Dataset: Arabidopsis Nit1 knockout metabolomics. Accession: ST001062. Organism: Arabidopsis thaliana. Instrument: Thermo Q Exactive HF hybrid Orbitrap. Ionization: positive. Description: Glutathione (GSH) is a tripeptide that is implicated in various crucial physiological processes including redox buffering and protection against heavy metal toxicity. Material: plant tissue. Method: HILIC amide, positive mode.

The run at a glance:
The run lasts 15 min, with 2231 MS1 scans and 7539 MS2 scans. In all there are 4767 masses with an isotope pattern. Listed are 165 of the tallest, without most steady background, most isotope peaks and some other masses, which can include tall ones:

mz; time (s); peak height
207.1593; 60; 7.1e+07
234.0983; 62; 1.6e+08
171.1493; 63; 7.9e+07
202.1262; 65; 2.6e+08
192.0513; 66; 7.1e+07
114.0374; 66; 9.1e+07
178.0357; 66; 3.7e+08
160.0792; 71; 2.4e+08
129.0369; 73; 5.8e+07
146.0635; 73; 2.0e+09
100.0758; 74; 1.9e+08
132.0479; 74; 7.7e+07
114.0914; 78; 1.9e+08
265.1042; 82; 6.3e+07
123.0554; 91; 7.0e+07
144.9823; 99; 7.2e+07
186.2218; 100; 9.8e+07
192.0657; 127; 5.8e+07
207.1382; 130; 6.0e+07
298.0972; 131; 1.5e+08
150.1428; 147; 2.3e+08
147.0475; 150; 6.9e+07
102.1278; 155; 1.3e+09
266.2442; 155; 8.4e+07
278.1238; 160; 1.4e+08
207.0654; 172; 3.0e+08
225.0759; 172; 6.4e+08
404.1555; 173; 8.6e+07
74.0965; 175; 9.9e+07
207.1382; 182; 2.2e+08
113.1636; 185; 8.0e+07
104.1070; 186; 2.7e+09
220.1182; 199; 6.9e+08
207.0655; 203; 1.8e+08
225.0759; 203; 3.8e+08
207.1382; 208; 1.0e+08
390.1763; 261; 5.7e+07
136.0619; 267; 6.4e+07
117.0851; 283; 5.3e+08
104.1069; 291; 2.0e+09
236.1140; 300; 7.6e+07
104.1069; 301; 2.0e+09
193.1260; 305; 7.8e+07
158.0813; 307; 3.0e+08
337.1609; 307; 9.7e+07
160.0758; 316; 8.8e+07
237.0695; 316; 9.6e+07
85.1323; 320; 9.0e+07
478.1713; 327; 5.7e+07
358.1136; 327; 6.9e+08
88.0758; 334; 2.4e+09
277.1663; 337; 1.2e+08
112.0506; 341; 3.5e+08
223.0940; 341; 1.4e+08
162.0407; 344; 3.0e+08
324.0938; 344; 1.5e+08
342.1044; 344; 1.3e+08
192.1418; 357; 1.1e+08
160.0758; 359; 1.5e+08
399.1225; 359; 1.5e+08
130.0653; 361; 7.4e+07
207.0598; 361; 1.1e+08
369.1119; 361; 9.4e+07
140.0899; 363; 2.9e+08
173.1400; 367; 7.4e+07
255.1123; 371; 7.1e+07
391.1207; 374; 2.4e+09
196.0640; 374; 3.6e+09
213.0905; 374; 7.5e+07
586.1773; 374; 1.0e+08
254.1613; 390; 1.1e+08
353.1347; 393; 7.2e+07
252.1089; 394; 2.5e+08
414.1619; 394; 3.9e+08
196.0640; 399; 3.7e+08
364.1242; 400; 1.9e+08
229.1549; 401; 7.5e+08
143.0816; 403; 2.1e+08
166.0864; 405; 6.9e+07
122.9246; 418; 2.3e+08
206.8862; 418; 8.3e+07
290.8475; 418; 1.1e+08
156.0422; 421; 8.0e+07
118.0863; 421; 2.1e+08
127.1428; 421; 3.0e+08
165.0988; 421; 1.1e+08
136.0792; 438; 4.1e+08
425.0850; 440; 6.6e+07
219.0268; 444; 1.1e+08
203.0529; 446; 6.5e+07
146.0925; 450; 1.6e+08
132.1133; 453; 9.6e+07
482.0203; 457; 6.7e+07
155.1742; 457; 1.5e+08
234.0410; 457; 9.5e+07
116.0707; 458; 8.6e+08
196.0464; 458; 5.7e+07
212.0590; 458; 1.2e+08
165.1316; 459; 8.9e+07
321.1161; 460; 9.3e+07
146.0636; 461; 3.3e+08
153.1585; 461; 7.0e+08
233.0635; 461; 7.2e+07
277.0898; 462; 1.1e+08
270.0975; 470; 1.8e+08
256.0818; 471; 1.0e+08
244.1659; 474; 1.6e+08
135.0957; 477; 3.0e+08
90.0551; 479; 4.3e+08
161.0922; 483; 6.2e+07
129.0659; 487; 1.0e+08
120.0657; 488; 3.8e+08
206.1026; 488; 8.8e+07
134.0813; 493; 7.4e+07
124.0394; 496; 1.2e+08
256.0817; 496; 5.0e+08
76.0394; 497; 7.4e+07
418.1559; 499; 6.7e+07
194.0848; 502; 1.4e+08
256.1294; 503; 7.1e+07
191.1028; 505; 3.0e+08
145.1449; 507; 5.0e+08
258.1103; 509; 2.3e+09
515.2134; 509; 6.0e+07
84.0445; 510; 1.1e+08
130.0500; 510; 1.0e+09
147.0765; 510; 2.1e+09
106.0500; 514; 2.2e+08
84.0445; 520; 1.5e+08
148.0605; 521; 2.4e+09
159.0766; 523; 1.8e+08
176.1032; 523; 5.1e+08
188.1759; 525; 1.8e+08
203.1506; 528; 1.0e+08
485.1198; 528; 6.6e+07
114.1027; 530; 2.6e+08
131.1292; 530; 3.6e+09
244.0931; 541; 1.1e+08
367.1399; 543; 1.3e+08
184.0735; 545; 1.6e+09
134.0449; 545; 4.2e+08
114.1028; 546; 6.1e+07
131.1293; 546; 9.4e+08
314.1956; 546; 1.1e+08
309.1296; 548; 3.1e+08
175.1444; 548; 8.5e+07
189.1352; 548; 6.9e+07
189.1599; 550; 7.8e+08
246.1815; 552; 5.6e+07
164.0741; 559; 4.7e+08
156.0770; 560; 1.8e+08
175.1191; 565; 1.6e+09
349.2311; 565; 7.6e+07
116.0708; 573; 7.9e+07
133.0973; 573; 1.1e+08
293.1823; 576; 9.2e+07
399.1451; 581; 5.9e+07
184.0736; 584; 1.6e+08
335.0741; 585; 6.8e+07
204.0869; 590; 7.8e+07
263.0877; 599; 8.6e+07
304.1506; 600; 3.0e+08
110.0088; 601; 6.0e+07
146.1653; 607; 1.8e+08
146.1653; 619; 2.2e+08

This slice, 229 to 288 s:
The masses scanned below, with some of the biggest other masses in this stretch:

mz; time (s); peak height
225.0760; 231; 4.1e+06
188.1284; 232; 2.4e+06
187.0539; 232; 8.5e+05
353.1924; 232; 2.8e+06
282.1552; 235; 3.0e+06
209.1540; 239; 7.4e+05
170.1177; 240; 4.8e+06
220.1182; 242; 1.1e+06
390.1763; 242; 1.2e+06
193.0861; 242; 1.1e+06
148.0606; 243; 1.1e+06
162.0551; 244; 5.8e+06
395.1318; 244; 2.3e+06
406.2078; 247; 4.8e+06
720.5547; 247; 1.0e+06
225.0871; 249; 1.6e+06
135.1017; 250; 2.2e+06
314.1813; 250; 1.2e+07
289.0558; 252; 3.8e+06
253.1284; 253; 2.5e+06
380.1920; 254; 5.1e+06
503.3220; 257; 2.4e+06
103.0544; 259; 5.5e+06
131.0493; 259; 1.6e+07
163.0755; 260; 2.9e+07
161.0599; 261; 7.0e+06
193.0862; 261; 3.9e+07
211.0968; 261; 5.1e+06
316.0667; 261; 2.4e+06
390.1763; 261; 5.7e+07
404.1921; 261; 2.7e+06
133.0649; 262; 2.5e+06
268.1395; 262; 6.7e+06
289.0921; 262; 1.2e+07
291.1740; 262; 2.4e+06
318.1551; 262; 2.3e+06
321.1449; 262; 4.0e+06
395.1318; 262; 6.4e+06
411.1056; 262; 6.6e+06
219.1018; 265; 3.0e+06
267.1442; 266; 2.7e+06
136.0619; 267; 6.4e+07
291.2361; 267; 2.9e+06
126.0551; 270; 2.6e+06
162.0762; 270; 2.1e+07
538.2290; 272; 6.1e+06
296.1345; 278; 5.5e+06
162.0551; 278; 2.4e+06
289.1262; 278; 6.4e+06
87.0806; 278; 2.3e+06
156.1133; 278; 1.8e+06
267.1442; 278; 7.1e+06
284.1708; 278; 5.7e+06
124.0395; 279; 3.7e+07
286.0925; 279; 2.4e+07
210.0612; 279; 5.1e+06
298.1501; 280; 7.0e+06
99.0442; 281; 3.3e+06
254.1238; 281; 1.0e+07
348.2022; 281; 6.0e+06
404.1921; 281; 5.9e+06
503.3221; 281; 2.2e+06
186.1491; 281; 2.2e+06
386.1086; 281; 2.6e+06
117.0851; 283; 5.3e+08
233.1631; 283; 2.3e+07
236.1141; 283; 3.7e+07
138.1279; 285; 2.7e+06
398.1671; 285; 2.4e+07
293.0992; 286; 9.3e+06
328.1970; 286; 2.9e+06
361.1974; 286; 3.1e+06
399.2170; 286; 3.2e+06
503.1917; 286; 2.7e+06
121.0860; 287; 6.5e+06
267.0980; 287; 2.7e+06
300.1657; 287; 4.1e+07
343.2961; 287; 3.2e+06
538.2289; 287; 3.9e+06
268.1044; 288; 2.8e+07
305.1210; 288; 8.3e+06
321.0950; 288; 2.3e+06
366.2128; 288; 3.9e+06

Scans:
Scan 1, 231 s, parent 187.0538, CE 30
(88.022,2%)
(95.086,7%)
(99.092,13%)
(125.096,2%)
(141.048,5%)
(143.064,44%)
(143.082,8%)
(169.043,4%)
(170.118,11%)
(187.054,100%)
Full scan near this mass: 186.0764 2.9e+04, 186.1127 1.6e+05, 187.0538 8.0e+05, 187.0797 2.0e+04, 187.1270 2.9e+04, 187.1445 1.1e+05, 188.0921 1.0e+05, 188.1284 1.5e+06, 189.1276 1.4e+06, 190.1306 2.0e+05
C7H11N2O2S+; most likely C7H10N2O2S as [M+H]+. No structure assigned. Confidence 0.92.
Peaks: m/z 88.022 C3H6NS+ loss of C4H5NO2; m/z 95.086 C7H11+ loss of N2O2S; m/z 99.092 C5H11N2+ loss of C2O2S; m/z 141.048 C6H9N2S+ loss of CH2O2; m/z 143.064 C6H11N2S+ loss of CO2; m/z 143.082 C6H11N2O2+ loss of CS; m/z 169.043 C7H9N2OS+ loss of H2O; m/z 187.054 C7H11N2O2S+ precursor

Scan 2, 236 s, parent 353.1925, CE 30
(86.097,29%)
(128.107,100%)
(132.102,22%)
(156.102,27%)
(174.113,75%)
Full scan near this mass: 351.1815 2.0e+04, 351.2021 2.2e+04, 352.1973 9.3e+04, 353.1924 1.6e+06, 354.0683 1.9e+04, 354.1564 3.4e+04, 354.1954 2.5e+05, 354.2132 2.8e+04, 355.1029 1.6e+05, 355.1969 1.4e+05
Composition C14H29N2O8+; not identified further. Confidence 1.00.
Peaks: m/z 86.097 C5H12N+; m/z 128.107 C7H14NO+; m/z 132.102 C6H14NO2+; m/z 156.102 C8H14NO2+; m/z 174.113 C8H16NO3+

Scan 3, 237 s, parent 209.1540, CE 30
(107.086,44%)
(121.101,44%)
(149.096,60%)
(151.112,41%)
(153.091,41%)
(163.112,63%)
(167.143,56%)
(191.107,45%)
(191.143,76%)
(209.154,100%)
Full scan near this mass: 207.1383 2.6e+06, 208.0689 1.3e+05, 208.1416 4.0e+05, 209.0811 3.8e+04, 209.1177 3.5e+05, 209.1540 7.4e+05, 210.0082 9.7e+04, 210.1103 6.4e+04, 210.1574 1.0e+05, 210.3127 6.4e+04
Composition C13H21O2+; not identified further. Confidence 1.00.
Peaks: m/z 107.086 C8H11+; m/z 121.101 C9H13+ loss of C4H8O2; m/z 149.096 C10H13O+ loss of C3H8O; m/z 151.112 C10H15O+ loss of C3H6O; m/z 153.091 C9H13O2+ loss of C4H8; m/z 163.112 C11H15O+ loss of C2H6O; m/z 167.143 C11H19O+ loss of C2H2O; m/z 191.143 C13H19O+ loss of H2O; m/z 209.154 C13H21O2+ precursor

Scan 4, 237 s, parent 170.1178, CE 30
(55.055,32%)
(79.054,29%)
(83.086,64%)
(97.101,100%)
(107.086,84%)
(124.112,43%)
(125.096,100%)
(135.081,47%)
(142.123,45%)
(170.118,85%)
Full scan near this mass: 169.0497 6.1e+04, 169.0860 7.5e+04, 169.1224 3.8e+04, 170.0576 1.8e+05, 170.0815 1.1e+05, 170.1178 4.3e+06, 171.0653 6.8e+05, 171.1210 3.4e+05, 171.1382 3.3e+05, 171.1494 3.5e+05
Composition C9H16NO2+; not identified further. Confidence 1.00.
Peaks: m/z 55.055 C4H7+; m/z 79.054 C6H7+ loss of C3H9NO2; m/z 83.086 C6H11+ loss of C3H5NO2; m/z 97.101 C7H13+ loss of C2H3NO2; m/z 107.086 C8H11+ loss of CH5NO2; m/z 124.112 C8H14N+ loss of CH2O2; m/z 125.096 C8H13O+ loss of CH3NO; m/z 135.081 C9H11O+ loss of H2O + NH3; m/z 142.123 C8H16NO+ loss of CO; m/z 170.118 C9H16NO2+ precursor

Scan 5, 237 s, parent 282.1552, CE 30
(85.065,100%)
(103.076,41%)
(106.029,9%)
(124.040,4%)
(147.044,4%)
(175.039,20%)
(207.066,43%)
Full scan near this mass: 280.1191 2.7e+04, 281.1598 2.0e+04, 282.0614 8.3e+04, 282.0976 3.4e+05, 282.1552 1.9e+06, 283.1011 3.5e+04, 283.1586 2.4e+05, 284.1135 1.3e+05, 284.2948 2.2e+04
C11H24NO7+; most likely C11H20O7 as [M+NH4]+. No structure assigned. Confidence 0.99.
Peaks: m/z 85.065 C5H9O+; m/z 103.076 C5H11O2+; m/z 147.044 C9H7O2+

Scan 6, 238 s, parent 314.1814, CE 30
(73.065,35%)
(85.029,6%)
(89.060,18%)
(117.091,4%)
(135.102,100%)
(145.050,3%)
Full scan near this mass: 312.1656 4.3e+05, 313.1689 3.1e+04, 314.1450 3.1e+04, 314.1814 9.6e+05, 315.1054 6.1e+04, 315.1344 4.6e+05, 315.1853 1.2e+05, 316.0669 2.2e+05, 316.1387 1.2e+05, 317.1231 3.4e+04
Composition C12H28NO8+; not identified further. Confidence 1.00.
Peaks: m/z 73.065 C4H9O+; m/z 85.029 C4H5O2+; m/z 89.060 C4H9O2+; m/z 117.091 C6H13O2+; m/z 135.102 C6H15O3+

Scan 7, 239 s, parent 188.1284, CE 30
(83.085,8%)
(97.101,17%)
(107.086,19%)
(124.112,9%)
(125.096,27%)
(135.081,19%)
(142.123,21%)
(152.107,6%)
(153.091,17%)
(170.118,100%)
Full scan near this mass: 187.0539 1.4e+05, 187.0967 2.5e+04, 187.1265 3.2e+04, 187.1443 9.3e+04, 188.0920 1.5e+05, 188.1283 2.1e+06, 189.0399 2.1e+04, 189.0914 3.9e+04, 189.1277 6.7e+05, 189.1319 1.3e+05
C9H18NO3+; most likely C9H17NO3 as [M+H]+. No structure assigned. Confidence 0.98. Likely class: Fatty Acyls.
Structure candidates for C9H17NO3 [M+H]+, most likely first: 0.35 9-amino-9-oxononanoic acid, NC(=O)CCCCCCCC(=O)O; 0.07 8-amino-7-oxononanoic acid, CC(N)C(=O)CCCCCC(=O)O; 0.05 8-amino-2-methyl-8-oxooctanoic acid, CC(CCCCCC(N)=O)C(=O)O; 0.53 something else
Peaks: m/z 83.085 C6H11+; m/z 97.101 C7H13+ loss of C2H5NO3; m/z 107.086 C8H11+; m/z 124.112 C8H14N+ loss of CH2O2 + H2O; m/z 125.096 C8H13O+ loss of CH5NO2; m/z 135.081 C9H11O+ loss of 2 H2O + NH3; m/z 142.123 C8H16NO+ loss of CH2O2; m/z 152.107 C9H14NO+ loss of 2 H2O; m/z 153.091 C9H13O2+ loss of H2O + NH3; m/z 170.118 C9H16NO2+ loss of H2O

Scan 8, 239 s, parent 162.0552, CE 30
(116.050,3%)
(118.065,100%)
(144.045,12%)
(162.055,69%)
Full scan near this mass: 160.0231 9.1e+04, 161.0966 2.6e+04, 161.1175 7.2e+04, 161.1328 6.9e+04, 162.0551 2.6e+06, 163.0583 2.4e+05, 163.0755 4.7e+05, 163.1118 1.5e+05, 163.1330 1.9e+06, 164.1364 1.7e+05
Neutral formula C9H7NO2 ([M+H]+); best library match Indole-3-carboxylic acid, SMILES O=C(O)c1c[nH]c2ccccc12.
Peaks: m/z 116.050 C8H6N+ loss of CH2O2; m/z 118.065 C8H8N+ loss of CO2; m/z 144.045 C9H6NO+ loss of H2O; m/z 162.055 C9H8NO2+ precursor

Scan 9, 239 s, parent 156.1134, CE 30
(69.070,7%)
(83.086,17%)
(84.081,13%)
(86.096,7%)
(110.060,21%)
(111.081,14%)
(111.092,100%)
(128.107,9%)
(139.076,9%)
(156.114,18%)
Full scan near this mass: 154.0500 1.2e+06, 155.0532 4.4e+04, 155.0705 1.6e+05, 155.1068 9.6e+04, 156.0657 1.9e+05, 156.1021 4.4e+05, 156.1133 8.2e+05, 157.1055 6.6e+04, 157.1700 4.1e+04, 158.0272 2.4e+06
Composition C7H14N3O+; not identified further. Confidence 0.98. Likely class: Carboxylic acids and derivatives.
Peaks: m/z 69.070 C5H9+ loss of C2H5N3O; m/z 83.086 C6H11+ loss of CH3N3O; m/z 84.081 C5H10N+ loss of C2H4N2O; m/z 86.096 C5H12N+ loss of C2H2N2O; m/z 110.060 C6H8NO+ loss of CH6N2; m/z 111.092 C6H11N2+ loss of CH3NO; m/z 156.114 C7H14N3O+ precursor

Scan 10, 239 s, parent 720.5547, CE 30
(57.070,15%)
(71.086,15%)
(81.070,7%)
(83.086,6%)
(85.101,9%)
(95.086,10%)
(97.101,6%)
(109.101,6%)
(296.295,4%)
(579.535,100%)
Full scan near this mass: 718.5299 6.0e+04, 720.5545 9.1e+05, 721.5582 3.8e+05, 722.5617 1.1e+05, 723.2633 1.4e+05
PE 34:0, C39H78NO8P, [M+H]+; phosphatidylethanolamine by its class-specific fragments.
Peaks: m/z 57.070 C4H9+; m/z 71.086 C5H11+; m/z 81.070 C6H9+; m/z 83.086 C6H11+; m/z 85.101 C6H13+; m/z 95.086 C7H11+; m/z 97.101 C7H13+; m/z 109.101 C8H13+; m/z 296.295 C19H38NO+; m/z 579.535 C37H71O4+

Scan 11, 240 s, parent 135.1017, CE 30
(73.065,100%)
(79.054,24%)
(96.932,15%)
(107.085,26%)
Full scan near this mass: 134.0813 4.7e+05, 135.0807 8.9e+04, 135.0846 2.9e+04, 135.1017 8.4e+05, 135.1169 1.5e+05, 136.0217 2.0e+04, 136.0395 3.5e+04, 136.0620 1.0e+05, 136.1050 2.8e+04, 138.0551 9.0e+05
Appears at about the same time as scan 6, whose fragments include this mass, so it may be a piece broken off in the ion source. Without that clue: Composition C6H15O3+; not identified further. Possibly formed in the source. Confidence 1.00.
Peaks: m/z 73.065 C4H9O+ loss of C2H6O2

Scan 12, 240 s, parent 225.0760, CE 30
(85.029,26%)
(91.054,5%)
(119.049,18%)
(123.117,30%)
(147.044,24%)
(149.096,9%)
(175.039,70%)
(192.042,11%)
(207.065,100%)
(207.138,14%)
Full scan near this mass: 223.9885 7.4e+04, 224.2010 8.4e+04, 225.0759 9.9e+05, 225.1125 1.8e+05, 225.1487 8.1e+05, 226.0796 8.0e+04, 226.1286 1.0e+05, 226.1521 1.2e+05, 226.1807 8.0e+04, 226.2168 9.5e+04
[M+H]+ of C11H12O5. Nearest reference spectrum Sinapic acid, COc1cc(C=CC(=O)O)cc(OC)c1O; the fit is partial, so an isomer is as likely.
Peaks: m/z 91.054 C7H7+; m/z 119.049 C8H7O+; m/z 147.044 C9H7O2+ loss of C2H6O3; m/z 175.039 C10H7O3+; m/z 192.042 C10H8O4+•; m/z 207.065 C11H11O4+ loss of H2O

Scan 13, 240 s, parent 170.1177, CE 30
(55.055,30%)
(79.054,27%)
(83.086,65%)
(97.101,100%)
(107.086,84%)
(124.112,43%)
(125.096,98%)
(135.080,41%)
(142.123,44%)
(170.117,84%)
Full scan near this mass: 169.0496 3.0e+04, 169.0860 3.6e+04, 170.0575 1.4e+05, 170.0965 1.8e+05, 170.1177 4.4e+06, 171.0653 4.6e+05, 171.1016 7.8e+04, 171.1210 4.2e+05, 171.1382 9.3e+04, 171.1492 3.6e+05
Composition C9H16NO2+; not identified further. Confidence 1.00.
Peaks: m/z 55.055 C4H7+; m/z 79.054 C6H7+ loss of C3H9NO2; m/z 83.086 C6H11+ loss of C3H5NO2; m/z 97.101 C7H13+ loss of C2H3NO2; m/z 107.086 C8H11+ loss of CH5NO2; m/z 124.112 C8H14N+ loss of CH2O2; m/z 125.096 C8H13O+ loss of CH3NO; m/z 135.080 C9H11O+ loss of H2O + NH3; m/z 142.123 C8H16NO+ loss of CO; m/z 170.117 C9H16NO2+ precursor

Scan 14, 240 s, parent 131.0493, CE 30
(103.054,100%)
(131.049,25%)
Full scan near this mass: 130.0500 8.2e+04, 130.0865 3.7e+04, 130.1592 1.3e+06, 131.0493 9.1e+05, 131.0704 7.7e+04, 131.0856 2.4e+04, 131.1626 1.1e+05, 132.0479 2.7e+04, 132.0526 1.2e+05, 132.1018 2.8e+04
Composition C9H7O+; not identified further. Confidence 1.00.
Structure candidates for C9H8O2 [M+H-H2O]+, most likely first: 0.10 Cinnamic acid, O=C(O)C=Cc1ccccc1; 0.90 something else
Peaks: m/z 103.054 C8H7+ loss of CO; m/z 131.049 C9H7O+ precursor

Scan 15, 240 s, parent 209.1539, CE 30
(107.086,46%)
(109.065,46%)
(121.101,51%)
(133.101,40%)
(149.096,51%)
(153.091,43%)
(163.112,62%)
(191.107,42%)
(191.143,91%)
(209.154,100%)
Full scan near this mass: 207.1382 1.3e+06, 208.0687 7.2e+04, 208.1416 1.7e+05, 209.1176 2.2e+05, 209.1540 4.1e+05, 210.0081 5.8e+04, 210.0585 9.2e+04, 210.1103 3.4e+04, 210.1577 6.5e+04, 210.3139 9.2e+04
Composition C13H21O2+; not identified further. Confidence 1.00.
Peaks: m/z 107.086 C8H11+; m/z 109.065 C7H9O+; m/z 121.101 C9H13+ loss of C4H8O2; m/z 133.101 C10H13+ loss of C3H8O2; m/z 149.096 C10H13O+ loss of C3H8O; m/z 153.091 C9H13O2+ loss of C4H8; m/z 163.112 C11H15O+ loss of C2H6O; m/z 191.143 C13H19O+ loss of H2O; m/z 209.154 C13H21O2+ precursor

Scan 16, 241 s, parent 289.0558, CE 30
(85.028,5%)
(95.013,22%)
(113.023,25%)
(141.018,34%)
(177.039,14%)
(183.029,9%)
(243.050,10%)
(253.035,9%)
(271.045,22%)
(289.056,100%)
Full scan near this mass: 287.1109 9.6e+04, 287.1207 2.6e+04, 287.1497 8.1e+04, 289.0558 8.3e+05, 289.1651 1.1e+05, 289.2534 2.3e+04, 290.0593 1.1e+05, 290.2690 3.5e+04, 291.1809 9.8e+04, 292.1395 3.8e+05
C11H13O9+; most likely C11H12O9 as [M+H]+. No structure assigned. Confidence 0.72.
Peaks: m/z 85.028 C4H5O2+; m/z 95.013 C5H3O2+; m/z 113.023 C5H5O3+; m/z 141.018 C6H5O4+; m/z 177.039 C6H9O6+; m/z 183.029 C8H7O5+; m/z 243.050 C10H11O7+ loss of CH2O2; m/z 253.035 C11H9O7+ loss of 2 H2O; m/z 271.045 C11H11O8+ loss of H2O; m/z 289.056 C11H13O9+ precursor

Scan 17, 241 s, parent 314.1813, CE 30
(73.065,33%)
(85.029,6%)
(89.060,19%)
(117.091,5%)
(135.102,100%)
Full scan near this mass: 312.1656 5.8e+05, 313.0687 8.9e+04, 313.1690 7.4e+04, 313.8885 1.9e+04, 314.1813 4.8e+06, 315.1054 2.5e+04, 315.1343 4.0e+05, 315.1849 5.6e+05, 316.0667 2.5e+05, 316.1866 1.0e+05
C12H28NO8+; most likely C12H24O8 as [M+NH4]+. No structure assigned. Confidence 1.00. Likely class: Organooxygen compounds.
Structure candidates for C12H24O8 [M+NH4]+, most likely first: 0.18 CCOCCOCCOC1OC(CO)C(O)C(O)C1O (in silico); 0.82 something else
Peaks: m/z 73.065 C4H9O+; m/z 85.029 C4H5O2+; m/z 89.060 C4H9O2+; m/z 117.091 C6H13O2+; m/z 135.102 C6H15O3+

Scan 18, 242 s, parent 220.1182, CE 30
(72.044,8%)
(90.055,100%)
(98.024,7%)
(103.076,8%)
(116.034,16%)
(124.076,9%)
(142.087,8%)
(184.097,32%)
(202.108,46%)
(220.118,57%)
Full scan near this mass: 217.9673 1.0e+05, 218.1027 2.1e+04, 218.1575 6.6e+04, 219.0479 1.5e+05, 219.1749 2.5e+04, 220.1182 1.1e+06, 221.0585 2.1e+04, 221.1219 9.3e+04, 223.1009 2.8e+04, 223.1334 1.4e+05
Level 2: pantothenic acid | C9H17NO5 | [M+H]+ | CC(C)(CO)C(O)C(=O)NCCC(=O)O.
Peaks: m/z 72.044 C3H6NO+; m/z 90.055 C3H8NO2+; m/z 98.024 C4H4NO2+; m/z 103.076 C5H11O2+ from *C(O)C(C)(C)CO; m/z 116.034 C4H6NO3+ from *C(=O)NCCC(=O)O; m/z 124.076 C7H10NO+; m/z 142.087 C7H12NO2+ loss of C2H6O3; m/z 184.097 C9H14NO3+ loss of 2 H2O; m/z 202.108 C9H16NO4+ loss of H2O; m/z 220.118 C9H18NO5+ precursor

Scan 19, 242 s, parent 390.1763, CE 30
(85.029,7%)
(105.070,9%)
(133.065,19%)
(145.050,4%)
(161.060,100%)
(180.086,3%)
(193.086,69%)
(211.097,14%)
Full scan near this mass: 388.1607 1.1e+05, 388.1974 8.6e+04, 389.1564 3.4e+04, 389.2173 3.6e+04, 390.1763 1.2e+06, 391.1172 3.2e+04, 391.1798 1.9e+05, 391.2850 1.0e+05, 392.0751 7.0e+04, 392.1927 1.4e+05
[M+NH4]+ of Syringin (C17H24O9); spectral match. COc1cc(C=CCO)cc(OC)c1OC1OC(CO)C(O)C(O)C1O A positional isomer or stereoisomer could give the same spectrum.
Peaks: m/z 85.029 C4H5O2+; m/z 105.070 C8H9+; m/z 133.065 C9H9O+; m/z 145.050 C6H9O4+; m/z 161.060 C10H9O2+; m/z 193.086 C11H13O3+; m/z 211.097 C11H15O4+

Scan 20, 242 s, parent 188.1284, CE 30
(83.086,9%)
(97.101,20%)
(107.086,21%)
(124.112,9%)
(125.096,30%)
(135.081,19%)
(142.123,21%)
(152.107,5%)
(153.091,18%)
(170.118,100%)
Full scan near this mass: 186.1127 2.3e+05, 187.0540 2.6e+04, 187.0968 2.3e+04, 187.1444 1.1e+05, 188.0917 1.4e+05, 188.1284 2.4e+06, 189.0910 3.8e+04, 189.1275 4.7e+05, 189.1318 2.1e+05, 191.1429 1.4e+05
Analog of Azelaic acid (O=C(O)CCCCCCCC(=O)O); mass difference -0.9840, +HN -O. Likely C9H17NO3, observed as [M+H]+. Likely change: O replaced by NH (such as acid to amide). The formula is firmer than the structure.
Peaks: m/z 83.086 C6H11+; m/z 97.101 C7H13+ loss of C2H5NO3; m/z 107.086 C8H11+; m/z 124.112 C8H14N+ loss of CH2O2 + H2O; m/z 125.096 C8H13O+ loss of CH5NO2; m/z 135.081 C9H11O+ loss of 2 H2O + NH3; m/z 142.123 C8H16NO+ loss of CH2O2; m/z 152.107 C9H14NO+ loss of 2 H2O; m/z 153.091 C9H13O2+ loss of H2O + NH3; m/z 170.118 C9H16NO2+ loss of H2O

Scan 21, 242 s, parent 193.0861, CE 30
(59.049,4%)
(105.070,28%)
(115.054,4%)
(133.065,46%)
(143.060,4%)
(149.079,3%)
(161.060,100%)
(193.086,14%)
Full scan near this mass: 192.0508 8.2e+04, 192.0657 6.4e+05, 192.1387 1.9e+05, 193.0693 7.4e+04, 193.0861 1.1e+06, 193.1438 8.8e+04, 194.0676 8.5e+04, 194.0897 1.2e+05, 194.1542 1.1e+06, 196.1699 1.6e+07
Composition C11H13O3+; not identified further. Confidence 1.00. Likely class: Phenols.
Peaks: m/z 105.070 C8H9+ loss of C3H4O3; m/z 115.054 C9H7+ loss of C2H6O3; m/z 133.065 C9H9O+ loss of C2H4O2; m/z 161.060 C10H9O2+ loss of CH4O; m/z 193.086 C11H13O3+ precursor

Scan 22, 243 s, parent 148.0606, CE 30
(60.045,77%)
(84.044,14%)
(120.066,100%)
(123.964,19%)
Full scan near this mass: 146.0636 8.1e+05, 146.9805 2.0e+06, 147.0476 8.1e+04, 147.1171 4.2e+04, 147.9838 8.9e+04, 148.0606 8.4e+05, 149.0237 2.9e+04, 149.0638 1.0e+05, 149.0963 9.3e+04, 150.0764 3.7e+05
C5H10NO4+; most likely C5H9NO4 as [M+H]+. No structure assigned. Confidence 0.83.
Peaks: m/z 60.045 C2H6NO+ loss of C3H4O3; m/z 84.044 C4H6NO+ loss of CH2O2 + H2O; m/z 120.066 C4H10NO3+ loss of CO

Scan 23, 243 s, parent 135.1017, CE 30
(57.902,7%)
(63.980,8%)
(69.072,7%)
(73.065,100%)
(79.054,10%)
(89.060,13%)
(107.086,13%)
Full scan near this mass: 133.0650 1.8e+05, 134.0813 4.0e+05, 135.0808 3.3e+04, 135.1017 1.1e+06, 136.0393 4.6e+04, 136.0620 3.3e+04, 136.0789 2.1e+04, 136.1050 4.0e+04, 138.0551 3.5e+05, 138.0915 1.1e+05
Elutes with scan 17, which has this ion among its fragments, so it may be a piece formed before the scan. From this scan alone: Composition C6H15O3+; not identified further. Confidence 1.00. Likely class: Organooxygen compounds. Possibly formed in the source.
Peaks: m/z 73.065 C4H9O+ loss of C2H6O2; m/z 89.060 C4H9O2+ loss of C2H6O

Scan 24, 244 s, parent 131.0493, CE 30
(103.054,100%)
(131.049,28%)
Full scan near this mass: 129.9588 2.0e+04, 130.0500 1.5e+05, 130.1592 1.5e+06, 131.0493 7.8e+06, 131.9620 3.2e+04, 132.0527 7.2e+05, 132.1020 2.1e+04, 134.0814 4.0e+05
Composition C9H7O+; not identified further. Confidence 1.00.
Peaks: m/z 103.054 C8H7+ loss of CO; m/z 131.049 C9H7O+ precursor

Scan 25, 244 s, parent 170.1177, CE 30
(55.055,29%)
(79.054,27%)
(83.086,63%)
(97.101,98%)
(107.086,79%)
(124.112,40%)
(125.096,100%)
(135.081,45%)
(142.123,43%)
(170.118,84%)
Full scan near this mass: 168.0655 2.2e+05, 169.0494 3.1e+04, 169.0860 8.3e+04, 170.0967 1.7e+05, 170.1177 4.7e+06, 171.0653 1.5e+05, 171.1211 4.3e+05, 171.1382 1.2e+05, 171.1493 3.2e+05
Composition C9H16NO2+; not identified further. Confidence 1.00.
Peaks: m/z 55.055 C4H7+; m/z 79.054 C6H7+ loss of C3H9NO2; m/z 83.086 C6H11+ loss of C3H5NO2; m/z 97.101 C7H13+ loss of C2H3NO2; m/z 107.086 C8H11+ loss of CH5NO2; m/z 124.112 C8H14N+ loss of CH2O2; m/z 125.096 C8H13O+ loss of CH3NO; m/z 135.081 C9H11O+ loss of H2O + NH3; m/z 142.123 C8H16NO+ loss of CO; m/z 170.118 C9H16NO2+ precursor

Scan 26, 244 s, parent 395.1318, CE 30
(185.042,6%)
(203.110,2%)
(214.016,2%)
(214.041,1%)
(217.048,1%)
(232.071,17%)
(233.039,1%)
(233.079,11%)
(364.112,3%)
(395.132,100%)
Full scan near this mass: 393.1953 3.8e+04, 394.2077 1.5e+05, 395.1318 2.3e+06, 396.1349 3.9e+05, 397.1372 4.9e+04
Putatively Syringin (C17H24O9, [M+Na]+): COc1cc(C=CCO)cc(OC)c1OC1OC(CO)C(O)C(O)C1O Stereochemistry is not determined.
Peaks: m/z 185.042 C6H10NaO5+; m/z 217.048 C10H10NaO4+; m/z 232.071 C11H13NaO4+•; m/z 233.079 C11H14NaO4+; m/z 364.112 C16H21NaO8+•; m/z 395.132 C17H24NaO9+ precursor

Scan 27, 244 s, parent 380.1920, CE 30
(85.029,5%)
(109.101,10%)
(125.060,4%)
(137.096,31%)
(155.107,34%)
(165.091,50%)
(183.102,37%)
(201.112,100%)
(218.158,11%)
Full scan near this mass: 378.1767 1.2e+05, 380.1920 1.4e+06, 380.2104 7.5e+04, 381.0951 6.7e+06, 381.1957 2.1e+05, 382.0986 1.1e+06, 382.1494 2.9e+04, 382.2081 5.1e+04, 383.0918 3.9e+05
C16H30NO9+; most likely C16H26O9 as [M+NH4]+. No structure assigned. Confidence 0.99.
Peaks: m/z 85.029 C4H5O2+; m/z 109.101 C8H13+; m/z 137.096 C9H13O+; m/z 155.107 C9H15O2+; m/z 165.091 C10H13O2+; m/z 183.102 C10H15O3+; m/z 201.112 C10H17O4+

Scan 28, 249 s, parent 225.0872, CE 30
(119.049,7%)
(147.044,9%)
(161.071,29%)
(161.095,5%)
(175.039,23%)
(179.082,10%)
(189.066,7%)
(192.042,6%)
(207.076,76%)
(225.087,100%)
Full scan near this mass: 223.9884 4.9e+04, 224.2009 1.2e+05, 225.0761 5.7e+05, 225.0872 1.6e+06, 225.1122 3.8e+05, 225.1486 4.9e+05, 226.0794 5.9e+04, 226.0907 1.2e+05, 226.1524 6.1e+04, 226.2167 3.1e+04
C10H13N2O4+; most likely C10H12N2O4 as [M+H]+. No structure assigned. Confidence 0.84.
Structure candidates for C10H12N2O4 [M+H]+, most likely first: 0.35 3-[5-(2-carboxyethyl)pyrazin-2-yl]propanoic acid, O=C(O)CCc1cnc(CCC(=O)O)cn1; 0.65 something else
Peaks: m/z 119.049 C8H7O+; m/z 147.044 C9H7O2+ loss of CH6N2O2; m/z 161.071 C9H9N2O+ loss of CH2O2 + H2O; m/z 179.082 C9H11N2O2+ loss of CH2O2; m/z 189.066 C10H9N2O2+ loss of 2 H2O; m/z 207.076 C10H11N2O3+ loss of H2O; m/z 225.087 C10H13N2O4+ precursor

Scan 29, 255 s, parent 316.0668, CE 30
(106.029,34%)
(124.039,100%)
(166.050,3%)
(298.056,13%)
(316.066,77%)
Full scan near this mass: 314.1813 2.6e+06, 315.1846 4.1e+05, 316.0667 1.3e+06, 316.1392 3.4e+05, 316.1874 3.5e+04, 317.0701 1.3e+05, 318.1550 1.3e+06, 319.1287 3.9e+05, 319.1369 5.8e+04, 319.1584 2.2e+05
Composition C12H14NO9+; not identified further. Confidence 0.99.
Peaks: m/z 106.029 C6H4NO+; m/z 124.039 C6H6NO2+; m/z 298.056 C12H12NO8+ loss of H2O; m/z 316.066 C12H14NO9+ precursor

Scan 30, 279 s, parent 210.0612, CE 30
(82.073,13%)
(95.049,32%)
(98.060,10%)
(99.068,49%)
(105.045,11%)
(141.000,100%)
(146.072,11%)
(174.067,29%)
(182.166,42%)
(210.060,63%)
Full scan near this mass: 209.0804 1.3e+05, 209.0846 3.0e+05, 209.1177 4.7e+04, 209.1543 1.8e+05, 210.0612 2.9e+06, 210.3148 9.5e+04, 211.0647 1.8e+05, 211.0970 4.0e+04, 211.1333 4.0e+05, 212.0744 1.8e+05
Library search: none. No confident formula.

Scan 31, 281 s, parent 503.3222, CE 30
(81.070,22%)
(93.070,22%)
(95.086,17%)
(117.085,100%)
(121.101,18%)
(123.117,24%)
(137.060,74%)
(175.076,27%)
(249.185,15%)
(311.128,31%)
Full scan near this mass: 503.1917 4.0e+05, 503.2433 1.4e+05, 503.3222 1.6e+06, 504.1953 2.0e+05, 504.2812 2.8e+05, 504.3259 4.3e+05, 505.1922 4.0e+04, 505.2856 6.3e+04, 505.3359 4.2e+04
Composition C26H47O9+; not identified further. This scan alone may not settle the call. Confidence 0.91.
Peaks: m/z 81.070 C6H9+; m/z 93.070 C7H9+; m/z 95.086 C7H11+; m/z 121.101 C9H13+; m/z 123.117 C9H15+; m/z 137.060 C8H9O2+; m/z 175.076 C11H11O2+; m/z 249.185 C16H25O2+

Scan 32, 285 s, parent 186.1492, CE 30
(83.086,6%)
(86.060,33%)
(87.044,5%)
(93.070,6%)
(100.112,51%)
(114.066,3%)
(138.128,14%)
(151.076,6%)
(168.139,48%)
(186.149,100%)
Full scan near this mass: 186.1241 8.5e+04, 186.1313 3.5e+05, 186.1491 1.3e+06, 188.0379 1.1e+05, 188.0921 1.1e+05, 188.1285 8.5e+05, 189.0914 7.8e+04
Composition C10H20NO2+; not identified further. Confidence 1.00.
Peaks: m/z 83.086 C6H11+; m/z 86.060 C4H8NO+; m/z 87.044 C4H7O2+ loss of C6H13N; m/z 93.070 C7H9+; m/z 100.112 C6H14N+ loss of C4H6O2; m/z 138.128 C9H16N+ loss of CH4O2; m/z 168.139 C10H18NO+ loss of H2O; m/z 186.149 C10H20NO2+ precursor

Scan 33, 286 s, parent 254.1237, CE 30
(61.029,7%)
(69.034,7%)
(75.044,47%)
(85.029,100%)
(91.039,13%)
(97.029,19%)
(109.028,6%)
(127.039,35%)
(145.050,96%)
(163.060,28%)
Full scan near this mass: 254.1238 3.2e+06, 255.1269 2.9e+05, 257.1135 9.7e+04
C9H20NO7+; most likely C9H16O7 as [M+NH4]+. No structure assigned. Confidence 0.99.
Structure candidates for C9H16O7 [M+NH4]+, most likely first: 0.14 CC(=O)COC1OC(CO)C(O)C(O)C1O; 0.08 2-(hydroxymethyl)-6-(oxiran-2-ylmethoxy)oxane-3,4,5-triol, OCC1OC(OCC2CO2)C(O)C(O)C1O; 0.03 COC1COC2C(O1)OC(CO)C(O)C2O; 0.75 something else
Peaks: m/z 61.029 C2H5O2+; m/z 69.034 C4H5O+; m/z 75.044 C3H7O2+; m/z 85.029 C4H5O2+; m/z 91.039 C3H7O3+; m/z 97.029 C5H5O2+; m/z 109.028 C6H5O2+; m/z 127.039 C6H7O3+; m/z 145.050 C6H9O4+; m/z 163.060 C6H11O5+ loss of C3H9NO2

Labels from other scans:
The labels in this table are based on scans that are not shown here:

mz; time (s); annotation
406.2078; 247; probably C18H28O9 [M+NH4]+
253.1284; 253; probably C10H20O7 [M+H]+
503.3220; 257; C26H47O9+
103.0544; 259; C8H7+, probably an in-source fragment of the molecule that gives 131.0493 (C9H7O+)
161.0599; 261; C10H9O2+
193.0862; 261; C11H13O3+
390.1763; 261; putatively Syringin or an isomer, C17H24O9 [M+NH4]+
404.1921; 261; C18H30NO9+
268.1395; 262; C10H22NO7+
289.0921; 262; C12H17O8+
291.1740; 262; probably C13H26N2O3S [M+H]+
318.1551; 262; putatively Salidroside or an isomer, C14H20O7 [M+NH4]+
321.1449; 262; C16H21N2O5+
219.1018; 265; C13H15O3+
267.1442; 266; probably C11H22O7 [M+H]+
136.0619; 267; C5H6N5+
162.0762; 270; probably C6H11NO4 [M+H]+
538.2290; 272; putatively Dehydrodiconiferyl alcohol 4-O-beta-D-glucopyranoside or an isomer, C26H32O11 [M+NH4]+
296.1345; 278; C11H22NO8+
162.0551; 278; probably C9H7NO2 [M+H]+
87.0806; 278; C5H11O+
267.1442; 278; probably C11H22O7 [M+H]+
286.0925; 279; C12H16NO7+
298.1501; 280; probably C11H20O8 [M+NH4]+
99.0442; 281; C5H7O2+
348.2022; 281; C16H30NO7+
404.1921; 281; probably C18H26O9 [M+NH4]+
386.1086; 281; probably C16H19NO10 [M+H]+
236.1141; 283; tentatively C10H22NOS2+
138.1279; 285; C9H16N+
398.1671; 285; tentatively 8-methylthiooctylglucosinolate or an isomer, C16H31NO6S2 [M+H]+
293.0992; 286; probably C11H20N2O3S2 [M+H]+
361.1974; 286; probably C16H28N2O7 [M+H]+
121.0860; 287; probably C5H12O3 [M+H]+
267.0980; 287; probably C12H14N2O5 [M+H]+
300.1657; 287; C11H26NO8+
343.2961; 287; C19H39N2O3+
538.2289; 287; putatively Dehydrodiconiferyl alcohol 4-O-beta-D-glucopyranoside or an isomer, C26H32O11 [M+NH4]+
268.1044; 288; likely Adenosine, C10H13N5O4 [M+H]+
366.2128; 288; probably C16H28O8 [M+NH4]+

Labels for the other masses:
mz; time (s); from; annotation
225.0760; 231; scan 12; tentatively Sinapic acid or an isomer, C11H12O5 [M+H]+
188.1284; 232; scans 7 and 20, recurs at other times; probably C9H17NO3 [M+H]+ (perhaps background, or a peak's tail)
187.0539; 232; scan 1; probably C7H10N2O2S [M+H]+
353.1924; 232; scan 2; C14H29N2O8+
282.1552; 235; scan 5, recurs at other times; probably C11H20O7 [M+NH4]+ (perhaps background, or a peak's tail)
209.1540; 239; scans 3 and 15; C13H21O2+
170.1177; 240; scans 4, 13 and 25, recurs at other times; C9H16NO2+ (perhaps background, or a peak's tail)
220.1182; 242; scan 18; putatively pantothenic acid, C9H17NO5 [M+H]+
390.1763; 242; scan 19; putatively Syringin or an isomer, C17H24O9 [M+NH4]+
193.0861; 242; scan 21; C11H13O3+
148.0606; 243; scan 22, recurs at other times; probably C5H9NO4 [M+H]+ (perhaps background, or a peak's tail)
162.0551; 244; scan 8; putatively Indole-3-carboxylic acid, C9H7NO2 [M+H]+
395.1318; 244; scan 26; putatively Syringin or an isomer, C17H24O9 [M+Na]+
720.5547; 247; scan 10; PE 34:0, C39H78NO8P [M+H]+
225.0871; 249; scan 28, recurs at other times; probably C10H12N2O4 [M+H]+ (perhaps background, or a peak's tail)
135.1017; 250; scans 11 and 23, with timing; C6H15O3+, probably an in-source fragment of the molecule that gives 314.1813 (C12H24O8)
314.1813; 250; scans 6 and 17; probably C12H24O8 [M+NH4]+
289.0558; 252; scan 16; probably C11H12O9 [M+H]+
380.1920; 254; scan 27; probably C16H26O9 [M+NH4]+
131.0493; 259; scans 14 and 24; C9H7O+
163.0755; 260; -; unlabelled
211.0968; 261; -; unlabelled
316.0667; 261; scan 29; C12H14NO9+
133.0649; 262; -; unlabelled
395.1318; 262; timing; probably [M+Na]+ of the molecule that gives 390.1763 (putatively Syringin or an isomer)
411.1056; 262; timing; probably [M+K]+ of the molecule that gives 390.1763 (putatively Syringin or an isomer)
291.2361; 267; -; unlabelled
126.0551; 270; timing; probably [M+H-2H2O]+ of the molecule that gives 162.0762 (C6H11NO4)
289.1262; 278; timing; probably [M+Na]+ of the molecule that gives 267.1442 (C11H22O7)
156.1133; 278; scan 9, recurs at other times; C7H14N3O+ (perhaps background, or a peak's tail)
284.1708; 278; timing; probably [M+NH4]+ of the molecule that gives 267.1442 (C11H22O7)
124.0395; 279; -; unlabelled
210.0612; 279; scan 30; unlabelled
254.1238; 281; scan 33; probably C9H16O7 [M+NH4]+
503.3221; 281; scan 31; probably C26H47O9+
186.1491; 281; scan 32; C10H20NO2+
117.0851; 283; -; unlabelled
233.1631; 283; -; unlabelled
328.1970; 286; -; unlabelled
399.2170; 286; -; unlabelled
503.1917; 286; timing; probably [M+H-H2O]+ of the molecule that gives 538.2289 (C26H32O11)
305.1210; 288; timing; probably [M+Na]+ of the molecule that gives 300.1657 (C11H22O8)
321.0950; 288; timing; probably [M+K]+ of the molecule that gives 300.1657 (C11H22O8)

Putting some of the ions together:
- At 250 s, 2 masses probably come from one molecule, C12H24O8: 314.1813 [M+NH4]+ and 135.1017 fragment.
- At 261 s, 3 masses probably come from one molecule, putatively Syringin or an isomer (C17H24O9): 390.1763 [M+NH4]+, 395.1318 [M+Na]+ and 411.1056 [M+K]+.
- At 270 s, 2 masses probably come from one molecule, C6H11NO4: 162.0762 [M+H]+ and 126.0551 [M+H-2H2O]+.
- At 278 s, 3 masses probably come from one molecule, C11H22O7: 267.1442 [M+H]+, 289.1262 [M+Na]+ and 284.1708 [M+NH4]+.
- At 287 s, 2 masses probably come from one molecule, putatively Dehydrodiconiferyl alcohol 4-O-beta-D-glucopyranoside or an isomer (C26H32O11): 538.2289 [M+NH4]+ and 503.1917 [M+H-H2O]+.
- At 287 s, 3 masses probably come from one molecule, C11H22O8: 300.1657 [M+NH4]+, 305.1210 [M+Na]+ and 321.0950 [M+K]+.